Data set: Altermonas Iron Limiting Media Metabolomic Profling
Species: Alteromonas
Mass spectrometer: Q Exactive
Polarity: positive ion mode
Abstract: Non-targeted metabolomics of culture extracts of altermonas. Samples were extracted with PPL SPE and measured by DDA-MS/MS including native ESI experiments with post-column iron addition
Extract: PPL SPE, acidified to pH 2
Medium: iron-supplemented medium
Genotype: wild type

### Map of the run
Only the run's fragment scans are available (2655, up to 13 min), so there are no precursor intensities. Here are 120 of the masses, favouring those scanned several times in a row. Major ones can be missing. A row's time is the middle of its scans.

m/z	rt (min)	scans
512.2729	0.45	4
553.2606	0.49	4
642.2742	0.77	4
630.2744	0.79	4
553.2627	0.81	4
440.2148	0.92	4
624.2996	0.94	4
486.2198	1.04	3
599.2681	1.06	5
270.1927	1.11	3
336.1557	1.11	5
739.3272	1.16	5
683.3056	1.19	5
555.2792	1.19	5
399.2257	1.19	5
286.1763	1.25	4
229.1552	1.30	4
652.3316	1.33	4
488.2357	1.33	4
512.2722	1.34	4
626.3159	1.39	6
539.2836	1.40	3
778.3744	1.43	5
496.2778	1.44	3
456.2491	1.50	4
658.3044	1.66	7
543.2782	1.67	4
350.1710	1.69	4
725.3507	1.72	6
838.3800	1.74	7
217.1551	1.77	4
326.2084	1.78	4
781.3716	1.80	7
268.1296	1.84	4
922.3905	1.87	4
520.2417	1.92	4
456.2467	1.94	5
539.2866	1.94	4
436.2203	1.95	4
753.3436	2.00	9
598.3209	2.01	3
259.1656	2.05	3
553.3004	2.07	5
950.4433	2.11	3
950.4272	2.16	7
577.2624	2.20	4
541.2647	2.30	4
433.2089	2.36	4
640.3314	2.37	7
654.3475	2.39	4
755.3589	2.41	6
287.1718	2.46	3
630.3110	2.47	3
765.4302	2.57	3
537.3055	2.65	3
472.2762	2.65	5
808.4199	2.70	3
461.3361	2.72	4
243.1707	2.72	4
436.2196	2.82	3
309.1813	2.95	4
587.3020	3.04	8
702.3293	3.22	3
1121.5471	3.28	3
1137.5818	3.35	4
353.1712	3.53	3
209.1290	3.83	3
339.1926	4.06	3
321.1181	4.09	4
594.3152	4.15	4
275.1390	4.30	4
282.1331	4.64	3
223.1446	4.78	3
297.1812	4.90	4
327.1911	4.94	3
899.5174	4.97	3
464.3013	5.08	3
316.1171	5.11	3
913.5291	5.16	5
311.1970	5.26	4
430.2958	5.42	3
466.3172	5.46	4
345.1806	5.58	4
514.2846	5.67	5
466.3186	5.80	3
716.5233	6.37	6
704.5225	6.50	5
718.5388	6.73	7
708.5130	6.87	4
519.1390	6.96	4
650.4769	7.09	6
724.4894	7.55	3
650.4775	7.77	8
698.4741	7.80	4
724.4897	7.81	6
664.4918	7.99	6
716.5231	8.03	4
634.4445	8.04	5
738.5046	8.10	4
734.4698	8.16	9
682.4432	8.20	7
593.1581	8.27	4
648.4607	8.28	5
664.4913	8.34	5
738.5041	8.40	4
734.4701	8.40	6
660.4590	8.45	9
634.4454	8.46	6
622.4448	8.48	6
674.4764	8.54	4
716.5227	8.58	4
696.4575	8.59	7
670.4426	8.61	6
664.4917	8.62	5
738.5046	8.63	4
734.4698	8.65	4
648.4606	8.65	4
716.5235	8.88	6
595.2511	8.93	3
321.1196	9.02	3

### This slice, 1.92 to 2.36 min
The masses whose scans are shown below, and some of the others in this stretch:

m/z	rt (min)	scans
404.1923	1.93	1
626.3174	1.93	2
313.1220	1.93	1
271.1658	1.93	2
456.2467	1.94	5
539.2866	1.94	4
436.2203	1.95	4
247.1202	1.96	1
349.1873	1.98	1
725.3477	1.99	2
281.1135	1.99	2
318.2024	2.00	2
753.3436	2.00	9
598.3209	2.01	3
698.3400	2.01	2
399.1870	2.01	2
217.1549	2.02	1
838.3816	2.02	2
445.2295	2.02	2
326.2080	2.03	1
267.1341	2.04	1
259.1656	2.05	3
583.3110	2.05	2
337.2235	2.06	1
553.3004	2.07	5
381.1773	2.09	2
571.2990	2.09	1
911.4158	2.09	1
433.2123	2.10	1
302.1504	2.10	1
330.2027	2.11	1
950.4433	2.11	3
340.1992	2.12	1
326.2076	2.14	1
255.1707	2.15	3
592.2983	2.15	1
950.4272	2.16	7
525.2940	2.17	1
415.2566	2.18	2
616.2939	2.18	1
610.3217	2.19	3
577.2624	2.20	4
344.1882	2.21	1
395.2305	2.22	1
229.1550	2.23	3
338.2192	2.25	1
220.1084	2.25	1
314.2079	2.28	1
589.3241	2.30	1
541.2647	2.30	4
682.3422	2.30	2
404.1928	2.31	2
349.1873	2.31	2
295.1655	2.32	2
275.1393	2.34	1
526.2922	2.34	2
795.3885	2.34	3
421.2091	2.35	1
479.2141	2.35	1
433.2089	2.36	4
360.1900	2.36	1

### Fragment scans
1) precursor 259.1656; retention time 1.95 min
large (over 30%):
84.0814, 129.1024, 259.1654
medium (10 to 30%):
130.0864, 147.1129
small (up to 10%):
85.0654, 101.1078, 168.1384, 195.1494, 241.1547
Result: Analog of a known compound (CCCC=CC(=O)NC(CCCCN)C(=O)O); mass difference +15.9949, +O. Ion C12H23N2O4+, neutral C12H22N2O4. Likely change: an extra oxygen (hydroxylated or oxidized form). The formula is firmer than the structure.
Peaks:
- 84.0814 C5H10N+
- 85.0654 C5H9O+
- 101.1078 C5H13N2+
- 129.1024 C6H13N2O+
- 130.0864 C6H12NO2+
- 147.1129 C6H15N2O2+
- 241.1547 C12H21N2O3+ (loss of H2O)
- 259.1654 precursor

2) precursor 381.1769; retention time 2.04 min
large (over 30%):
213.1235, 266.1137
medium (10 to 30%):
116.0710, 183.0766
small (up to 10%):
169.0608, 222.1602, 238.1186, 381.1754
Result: Ion C17H25N4O6+, likely [M+H]+ of C17H24N4O6; structure open. Likely class: Polypeptides.
Chance of each structure for C17H24N4O6 [M+H]+:
- O=C1CCC(C(=O)NCC(=O)N2CCCC2C(=O)N2CCCC2C(=O)O)N1 (in silico), p=0.19
- none of these, p=0.81
Peaks:
- 116.0710 C5H10NO2+
- 169.0608 C7H9N2O3+
- 183.0766 C8H11N2O3+
- 213.1235 C10H17N2O3+
- 222.1602 C12H20N3O+
- 238.1186 C11H16N3O3+
- 266.1137 C12H16N3O4+
- 381.1754 precursor

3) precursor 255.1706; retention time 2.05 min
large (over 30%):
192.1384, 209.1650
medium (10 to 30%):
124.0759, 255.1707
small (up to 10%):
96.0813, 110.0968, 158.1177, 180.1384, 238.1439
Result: Ion C13H23N2O3+, likely [M+H]+ of C13H22N2O3; structure open. Likely class: Carboxylic acids and derivatives.
Peaks:
- 110.0968 C7H12N+
- 124.0759 C7H10NO+
- 158.1177 C8H16NO2+ (loss of C5H7NO)
- 180.1384 C11H18NO+ (loss of C2H5NO2)
- 192.1384 C12H18NO+ (loss of CH5NO2)
- 209.1650 C12H21N2O+ (loss of CH2O2)
- 238.1439 C13H20NO3+ (loss of NH3)
- 255.1707 precursor

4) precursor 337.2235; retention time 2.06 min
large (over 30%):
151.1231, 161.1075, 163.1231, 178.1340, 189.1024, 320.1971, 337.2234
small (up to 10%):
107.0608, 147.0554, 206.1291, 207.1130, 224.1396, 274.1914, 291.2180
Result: Ion C17H29N4O3+, likely [M+H]+ of C17H28N4O3; structure open. Likely class: Carboxylic acids and derivatives.
Peaks:
- 107.0608 C6H7N2+
- 147.0554 C8H7N2O+
- 151.1231 C9H15N2+
- 161.1075 C10H13N2+
- 163.1231 C10H15N2+
- 178.1340 C10H16N3+
- 189.1024 C11H13N2O+
- 206.1291 C11H16N3O+
- 207.1130 C11H15N2O2+
- 224.1396 C11H18N3O2+
- 274.1914 C16H24N3O+ (loss of CH5NO2)
- 291.2180 C16H27N4O+ (loss of CH2O2)
- 320.1971 C17H26N3O3+ (loss of NH3)
- 337.2234 precursor

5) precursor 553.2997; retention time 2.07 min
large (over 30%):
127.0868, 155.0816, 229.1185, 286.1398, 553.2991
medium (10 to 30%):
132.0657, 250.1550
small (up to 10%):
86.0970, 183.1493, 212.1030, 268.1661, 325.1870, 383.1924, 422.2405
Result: Ion C25H41N6O8+, likely [M+H]+ of C25H40N6O8; structure open. Likely class: Polypeptides.
Peaks:
- 86.0970 C5H12N+
- 127.0868 C6H11N2O+
- 132.0657 C5H10NO3+
- 155.0816 C7H11N2O2+
- 183.1493 C10H19N2O+
- 212.1030 C9H14N3O3+
- 229.1185 C10H17N2O4+
- 250.1550 C13H20N3O2+
- 268.1661 C13H22N3O3+
- 286.1398 C12H20N3O5+
- 383.1924 C17H27N4O6+
- 422.2405 C20H32N5O5+
- 553.2991 precursor

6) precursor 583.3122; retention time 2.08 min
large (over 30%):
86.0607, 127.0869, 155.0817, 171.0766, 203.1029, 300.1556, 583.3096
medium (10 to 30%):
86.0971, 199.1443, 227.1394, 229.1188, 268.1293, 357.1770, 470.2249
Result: Small ions: 171.0766 C7H11N2O3+, 155.0817 C7H11N2O2+, 127.0869 C6H11N2O+, 86.0971 C5H12N+, 86.0607 C4H8NO+.

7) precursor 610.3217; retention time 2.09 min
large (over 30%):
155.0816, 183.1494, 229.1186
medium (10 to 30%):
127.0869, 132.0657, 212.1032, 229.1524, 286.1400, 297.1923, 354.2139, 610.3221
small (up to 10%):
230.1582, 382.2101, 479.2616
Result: Ion C27H44N7O9+, likely [M+H]+ of C27H43N7O9; structure open. Likely class: Polypeptides.
Peaks:
- 127.0869 C6H11N2O+
- 132.0657 C5H10NO3+
- 155.0816 C7H11N2O2+
- 183.1494 C10H19N2O+
- 212.1032 C9H14N3O3+
- 229.1186 C10H17N2O4+
- 286.1400 C12H20N3O5+
- 382.2101 C17H28N5O5+
- 479.2616 C22H35N6O6+
- 610.3221 precursor

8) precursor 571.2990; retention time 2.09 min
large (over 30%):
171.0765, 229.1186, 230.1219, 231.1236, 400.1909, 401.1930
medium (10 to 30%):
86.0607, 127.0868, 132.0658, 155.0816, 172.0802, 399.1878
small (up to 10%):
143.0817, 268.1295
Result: Small ions: 171.0765 C7H11N2O3+, 143.0817 C6H11N2O2+, 132.0658 C5H10NO3+, 127.0868 C6H11N2O+, 86.0607 C4H8NO+.

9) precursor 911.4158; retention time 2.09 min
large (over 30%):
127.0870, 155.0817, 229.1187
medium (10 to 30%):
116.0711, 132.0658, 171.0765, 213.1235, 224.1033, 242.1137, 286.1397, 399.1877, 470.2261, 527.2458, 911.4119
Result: Small ions: 171.0765 C7H11N2O3+, 155.0817 C7H11N2O2+, 132.0658 C5H10NO3+, 127.0870 C6H11N2O+, 116.0711 C5H10NO2+.

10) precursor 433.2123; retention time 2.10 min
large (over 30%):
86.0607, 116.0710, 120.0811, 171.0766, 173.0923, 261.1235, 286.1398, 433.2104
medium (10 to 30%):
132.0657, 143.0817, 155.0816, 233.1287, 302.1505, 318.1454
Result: Small ions: 173.0923 C7H13N2O3+, 171.0766 C7H11N2O3+, 143.0817 C6H11N2O2+, 132.0657 C5H10NO3+, 120.0811 C8H10N+, 116.0710 C5H10NO2+, 86.0607 C4H8NO+. Formula candidates: C18H33N4O6S+, score 0.21.

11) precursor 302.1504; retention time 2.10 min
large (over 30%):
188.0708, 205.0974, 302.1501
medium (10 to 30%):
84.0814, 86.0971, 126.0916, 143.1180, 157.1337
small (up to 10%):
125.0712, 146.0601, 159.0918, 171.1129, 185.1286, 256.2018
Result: [M+H]+ of C16H19N3O3; probably prolyltryptophan, O=C(O)C(Cc1c[nH]c2ccccc12)NC(=O)C1CCCN1 or a near isomer. Likely class: Carboxylic acids and derivatives.
Peaks:
- 84.0814 C5H10N+
- 86.0971 C5H12N+
- 125.0712 C6H9N2O+
- 126.0916 C7H12NO+
- 143.1180 C7H15N2O+
- 146.0601 C9H8NO+
- 159.0918 C10H11N2+
- 171.1129 C8H15N2O2+
- 188.0708 C11H10NO2+
- 205.0974 C11H13N2O2+ (loss of C5H7NO)
- 302.1501 precursor

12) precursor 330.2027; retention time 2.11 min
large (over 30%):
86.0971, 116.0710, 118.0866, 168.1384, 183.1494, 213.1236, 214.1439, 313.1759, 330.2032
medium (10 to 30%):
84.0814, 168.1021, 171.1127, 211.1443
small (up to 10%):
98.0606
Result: Ion C15H28N3O5+, likely [M+H]+ of C15H27N3O5; structure open.
Peaks:
- 84.0814 C5H10N+
- 86.0971 C5H12N+
- 98.0606 C5H8NO+
- 116.0710 C5H10NO2+
- 118.0866 C5H12NO2+
- 168.1021 C9H14NO2+
- 168.1384 C10H18NO+
- 171.1127 C8H15N2O2+
- 183.1494 C10H19N2O+
- 211.1443 C11H19N2O2+
- 213.1236 C10H17N2O3+
- 214.1439 C11H20NO3+
- 313.1759 C15H25N2O5+ (loss of NH3)
- 330.2032 precursor

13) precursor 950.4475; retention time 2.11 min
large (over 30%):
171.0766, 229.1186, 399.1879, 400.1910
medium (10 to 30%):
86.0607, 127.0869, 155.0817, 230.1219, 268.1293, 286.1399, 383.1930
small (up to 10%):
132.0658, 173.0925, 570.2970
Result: Small ions: 173.0925 C7H13N2O3+, 171.0766 C7H11N2O3+, 155.0817 C7H11N2O2+, 132.0658 C5H10NO3+, 127.0869 C6H11N2O+, 86.0607 C4H8NO+.

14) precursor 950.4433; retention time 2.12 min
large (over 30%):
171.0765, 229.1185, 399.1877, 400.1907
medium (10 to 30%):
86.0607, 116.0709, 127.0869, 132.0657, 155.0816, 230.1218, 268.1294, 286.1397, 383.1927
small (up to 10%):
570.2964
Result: Small ions: 171.0765 C7H11N2O3+, 155.0816 C7H11N2O2+, 132.0657 C5H10NO3+, 127.0869 C6H11N2O+, 116.0709 C5H10NO2+, 86.0607 C4H8NO+.

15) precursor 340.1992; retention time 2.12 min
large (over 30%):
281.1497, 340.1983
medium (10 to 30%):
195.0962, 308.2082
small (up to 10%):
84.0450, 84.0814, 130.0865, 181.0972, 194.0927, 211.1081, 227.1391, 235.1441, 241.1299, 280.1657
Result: Ion formula probably C15H26N5O4+.
Peaks:
- 84.0450 C4H6NO+
- 84.0814 C5H10N+
- 130.0865 C6H12NO2+
- 181.0972 C9H13N2O2+
- 194.0927 C9H12N3O2+
- 211.1081 C10H15N2O3+
- 227.1391 C11H19N2O3+
- 235.1441 C13H19N2O2+
- 241.1299 C10H17N4O3+ (loss of C5H9NO)
- 280.1657 C14H22N3O3+ (loss of CH4N2O)
- 281.1497 C14H21N2O4+ (loss of CH5N3)
- 340.1983 precursor

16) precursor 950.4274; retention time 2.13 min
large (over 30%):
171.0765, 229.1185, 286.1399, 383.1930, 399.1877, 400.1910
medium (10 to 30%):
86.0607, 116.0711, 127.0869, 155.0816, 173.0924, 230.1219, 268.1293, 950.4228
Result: Small ions: 173.0924 C7H13N2O3+, 171.0765 C7H11N2O3+, 127.0869 C6H11N2O+, 116.0711 C5H10NO2+, 86.0607 C4H8NO+.

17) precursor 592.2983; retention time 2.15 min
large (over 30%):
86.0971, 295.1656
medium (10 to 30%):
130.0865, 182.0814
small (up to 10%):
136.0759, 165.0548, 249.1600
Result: Small ions: 136.0759 C8H10NO+, 130.0865 C6H12NO2+, 86.0971 C5H12N+.

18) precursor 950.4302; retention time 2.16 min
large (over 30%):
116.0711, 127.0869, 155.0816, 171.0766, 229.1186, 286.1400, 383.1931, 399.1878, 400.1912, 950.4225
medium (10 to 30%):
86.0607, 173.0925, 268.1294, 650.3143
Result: Small ions: 173.0925 C7H13N2O3+, 171.0766 C7H11N2O3+, 155.0816 C7H11N2O2+, 127.0869 C6H11N2O+, 116.0711 C5H10NO2+, 86.0607 C4H8NO+.

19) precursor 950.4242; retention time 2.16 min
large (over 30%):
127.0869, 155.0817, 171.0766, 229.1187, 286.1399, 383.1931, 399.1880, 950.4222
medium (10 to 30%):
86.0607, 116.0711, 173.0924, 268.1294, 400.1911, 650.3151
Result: Small ions: 173.0924 C7H13N2O3+, 171.0766 C7H11N2O3+, 155.0817 C7H11N2O2+, 127.0869 C6H11N2O+, 116.0711 C5H10NO2+, 86.0607 C4H8NO+.

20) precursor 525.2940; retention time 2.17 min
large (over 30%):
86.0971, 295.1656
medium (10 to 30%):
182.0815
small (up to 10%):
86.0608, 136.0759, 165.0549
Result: Small ions: 136.0759 C8H10NO+, 86.0971 C5H12N+.

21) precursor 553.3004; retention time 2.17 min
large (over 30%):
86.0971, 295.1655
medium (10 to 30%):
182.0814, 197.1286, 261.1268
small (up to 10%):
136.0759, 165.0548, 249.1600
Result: Ion formula probably C25H41N6O8+. A better scan would help confirm this.
Peaks:
- 86.0971 C5H12N+
- 136.0759 C8H10NO+
- 165.0548 C9H9O3+
- 182.0814 C9H12NO3+
- 197.1286 C10H17N2O2+
- 295.1655 C15H23N2O4+

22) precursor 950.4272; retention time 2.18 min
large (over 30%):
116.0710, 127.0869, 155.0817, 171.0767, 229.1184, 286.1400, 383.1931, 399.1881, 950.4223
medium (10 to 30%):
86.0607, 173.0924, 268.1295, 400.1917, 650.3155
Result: Small ions: 173.0924 C7H13N2O3+, 171.0767 C7H11N2O3+, 155.0817 C7H11N2O2+, 127.0869 C6H11N2O+, 116.0710 C5H10NO2+, 86.0607 C4H8NO+.

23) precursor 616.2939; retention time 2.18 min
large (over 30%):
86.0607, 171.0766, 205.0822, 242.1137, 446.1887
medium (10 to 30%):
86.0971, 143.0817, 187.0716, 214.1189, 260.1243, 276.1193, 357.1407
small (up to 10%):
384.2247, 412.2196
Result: Ion C25H42N7O11+, likely [M+H]+ of C25H41N7O11; structure open. A better scan would help confirm this.
Peaks:
- 86.0607 C4H8NO+
- 86.0971 C5H12N+
- 143.0817 C6H11N2O2+
- 171.0766 C7H11N2O3+
- 187.0716 C7H11N2O4+
- 205.0822 C7H13N2O5+
- 214.1189 C9H16N3O3+
- 242.1137 C10H16N3O4+
- 260.1243 C10H18N3O5+
- 276.1193 C10H18N3O6+
- 446.1887 C17H28N5O9+

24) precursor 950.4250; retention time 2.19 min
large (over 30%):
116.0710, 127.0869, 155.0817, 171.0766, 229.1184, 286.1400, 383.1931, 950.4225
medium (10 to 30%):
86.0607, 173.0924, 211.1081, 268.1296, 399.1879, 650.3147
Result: Small ions: 173.0924 C7H13N2O3+, 171.0766 C7H11N2O3+, 155.0817 C7H11N2O2+, 127.0869 C6H11N2O+, 116.0710 C5H10NO2+, 86.0607 C4H8NO+.

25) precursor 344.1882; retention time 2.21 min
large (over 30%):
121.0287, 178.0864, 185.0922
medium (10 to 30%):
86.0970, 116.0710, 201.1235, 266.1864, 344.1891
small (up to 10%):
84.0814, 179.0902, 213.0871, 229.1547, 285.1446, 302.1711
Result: Small ions: 116.0710 C5H10NO2+, 86.0970 C5H12N+, 84.0814 C5H10N+.

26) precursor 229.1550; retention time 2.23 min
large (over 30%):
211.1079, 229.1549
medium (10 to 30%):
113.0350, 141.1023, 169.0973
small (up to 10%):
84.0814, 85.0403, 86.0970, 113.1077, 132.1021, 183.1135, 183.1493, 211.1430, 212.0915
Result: Composition C11H21N2O3+; not identified further. Likely class: Carboxylic acids and derivatives. May be an in-source fragment.
Peaks:
- 85.0403 C3H5N2O+
- 86.0970 C5H12N+
- 113.0350 C4H5N2O2+
- 113.1077 C6H13N2+
- 132.1021 C6H14NO2+ (loss of C5H7NO)
- 141.1023 C7H13N2O+ (loss of C4H8O2)
- 169.0973 C8H13N2O2+ (loss of C3H8O)
- 183.1135 C9H15N2O2+ (loss of C2H6O)
- 183.1493 C10H19N2O+ (loss of CH2O2)
- 229.1549 precursor

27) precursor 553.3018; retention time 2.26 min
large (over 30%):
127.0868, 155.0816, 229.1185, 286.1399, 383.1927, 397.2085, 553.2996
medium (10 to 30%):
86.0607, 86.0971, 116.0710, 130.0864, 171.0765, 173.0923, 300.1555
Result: Ion C25H41N6O8+, likely [M+H]+ of C25H40N6O8; structure open.
Peaks:
- 86.0607 C4H8NO+
- 86.0971 C5H12N+
- 116.0710 C5H10NO2+
- 127.0868 C6H11N2O+
- 130.0864 C6H12NO2+
- 155.0816 C7H11N2O2+
- 171.0765 C7H11N2O3+
- 173.0923 C7H13N2O3+
- 229.1185 C10H17N2O4+
- 286.1399 C12H20N3O5+
- 300.1555 C13H22N3O5+
- 383.1927 C17H27N4O6+
- 397.2085 C18H29N4O6+
- 553.2996 precursor

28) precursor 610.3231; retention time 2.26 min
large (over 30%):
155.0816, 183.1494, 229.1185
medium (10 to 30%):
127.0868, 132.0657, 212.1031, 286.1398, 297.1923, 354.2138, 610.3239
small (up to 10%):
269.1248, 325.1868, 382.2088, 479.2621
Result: Ion C27H44N7O9+, likely [M+H]+ of C27H43N7O9; structure open. Likely class: Polypeptides.
Peaks:
- 127.0868 C6H11N2O+
- 132.0657 C5H10NO3+
- 155.0816 C7H11N2O2+
- 183.1494 C10H19N2O+
- 212.1031 C9H14N3O3+
- 229.1185 C10H17N2O4+
- 286.1398 C12H20N3O5+
- 479.2621 C22H35N6O6+
- 610.3239 precursor

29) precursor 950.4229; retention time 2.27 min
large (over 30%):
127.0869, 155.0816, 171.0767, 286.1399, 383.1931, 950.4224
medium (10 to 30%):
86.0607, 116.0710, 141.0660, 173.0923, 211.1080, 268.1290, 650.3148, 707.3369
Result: Small ions: 173.0923 C7H13N2O3+, 171.0767 C7H11N2O3+, 155.0816 C7H11N2O2+, 141.0660 C6H9N2O2+, 127.0869 C6H11N2O+, 116.0710 C5H10NO2+, 86.0607 C4H8NO+.

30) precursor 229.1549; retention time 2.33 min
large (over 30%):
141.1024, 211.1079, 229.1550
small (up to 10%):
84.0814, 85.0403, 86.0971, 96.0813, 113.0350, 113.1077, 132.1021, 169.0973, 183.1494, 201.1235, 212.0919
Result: Ion C11H21N2O3+, likely [M+H]+ of C11H20N2O3; structure open. Likely class: Carboxylic acids and derivatives.
Peaks:
- 84.0814 C5H10N+
- 85.0403 C3H5N2O+
- 86.0971 C5H12N+
- 96.0813 C6H10N+
- 113.0350 C4H5N2O2+
- 113.1077 C6H13N2+
- 132.1021 C6H14NO2+ (loss of C5H7NO)
- 141.1024 C7H13N2O+ (loss of C4H8O2)
- 169.0973 C8H13N2O2+ (loss of C3H8O)
- 183.1494 C10H19N2O+ (loss of CH2O2)
- 201.1235 C9H17N2O3+ (loss of C2H4)
- 229.1550 precursor

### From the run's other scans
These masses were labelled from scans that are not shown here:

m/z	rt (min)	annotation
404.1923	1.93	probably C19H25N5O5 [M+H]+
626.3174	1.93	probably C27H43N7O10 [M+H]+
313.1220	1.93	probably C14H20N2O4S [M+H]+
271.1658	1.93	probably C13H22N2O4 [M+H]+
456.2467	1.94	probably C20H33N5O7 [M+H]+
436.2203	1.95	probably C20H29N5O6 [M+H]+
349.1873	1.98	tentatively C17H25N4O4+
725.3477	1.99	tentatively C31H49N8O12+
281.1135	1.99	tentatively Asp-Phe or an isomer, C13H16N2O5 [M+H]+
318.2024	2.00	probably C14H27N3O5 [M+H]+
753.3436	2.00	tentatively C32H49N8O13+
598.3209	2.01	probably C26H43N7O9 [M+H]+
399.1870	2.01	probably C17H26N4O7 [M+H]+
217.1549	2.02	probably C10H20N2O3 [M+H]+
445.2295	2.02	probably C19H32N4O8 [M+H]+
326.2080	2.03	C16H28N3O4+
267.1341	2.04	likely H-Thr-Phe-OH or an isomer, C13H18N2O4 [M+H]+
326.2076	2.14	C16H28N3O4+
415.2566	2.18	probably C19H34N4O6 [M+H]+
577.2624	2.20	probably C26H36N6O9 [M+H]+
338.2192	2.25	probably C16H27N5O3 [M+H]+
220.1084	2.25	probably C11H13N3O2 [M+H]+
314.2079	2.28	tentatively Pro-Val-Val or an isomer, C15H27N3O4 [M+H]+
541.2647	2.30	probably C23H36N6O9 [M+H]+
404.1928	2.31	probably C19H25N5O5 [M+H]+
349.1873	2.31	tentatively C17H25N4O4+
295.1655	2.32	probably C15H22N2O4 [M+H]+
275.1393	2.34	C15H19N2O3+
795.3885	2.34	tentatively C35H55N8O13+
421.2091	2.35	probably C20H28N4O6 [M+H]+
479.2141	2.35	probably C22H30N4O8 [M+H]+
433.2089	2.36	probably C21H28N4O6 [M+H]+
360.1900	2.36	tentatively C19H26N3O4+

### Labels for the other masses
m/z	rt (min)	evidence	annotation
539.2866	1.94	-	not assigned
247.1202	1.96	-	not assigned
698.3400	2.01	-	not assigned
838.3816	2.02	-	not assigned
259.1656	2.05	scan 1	C12H23N2O4+
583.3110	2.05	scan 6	not assigned
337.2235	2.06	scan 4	probably C17H28N4O3 [M+H]+
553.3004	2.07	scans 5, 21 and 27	probably C25H40N6O8 [M+H]+
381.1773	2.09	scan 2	probably C17H24N4O6 [M+H]+
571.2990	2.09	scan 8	not assigned
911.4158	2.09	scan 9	not assigned
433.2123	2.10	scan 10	not assigned
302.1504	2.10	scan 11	likely prolyltryptophan or an isomer, C16H19N3O3 [M+H]+
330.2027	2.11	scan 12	probably C15H27N3O5 [M+H]+
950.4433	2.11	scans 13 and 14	not assigned
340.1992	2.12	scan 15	tentatively C15H26N5O4+
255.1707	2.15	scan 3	probably C13H22N2O3 [M+H]+
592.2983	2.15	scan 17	not assigned
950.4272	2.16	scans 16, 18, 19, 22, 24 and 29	not assigned
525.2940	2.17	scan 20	not assigned
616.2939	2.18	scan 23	probably C25H41N7O11 [M+H]+
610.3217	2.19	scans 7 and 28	probably C27H43N7O9 [M+H]+
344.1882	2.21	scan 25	not assigned
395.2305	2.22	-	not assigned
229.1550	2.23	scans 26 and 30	probably C11H20N2O3 [M+H]+
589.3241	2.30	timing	probably [2M+H]+ of the molecule that gives 295.1655 (C15H22N2O4)
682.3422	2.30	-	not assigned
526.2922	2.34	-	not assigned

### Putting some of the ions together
- At 2.32 min, 2 masses probably come from one molecule, C15H22N2O4: 295.1655 [M+H]+ and 589.3241 [2M+H]+.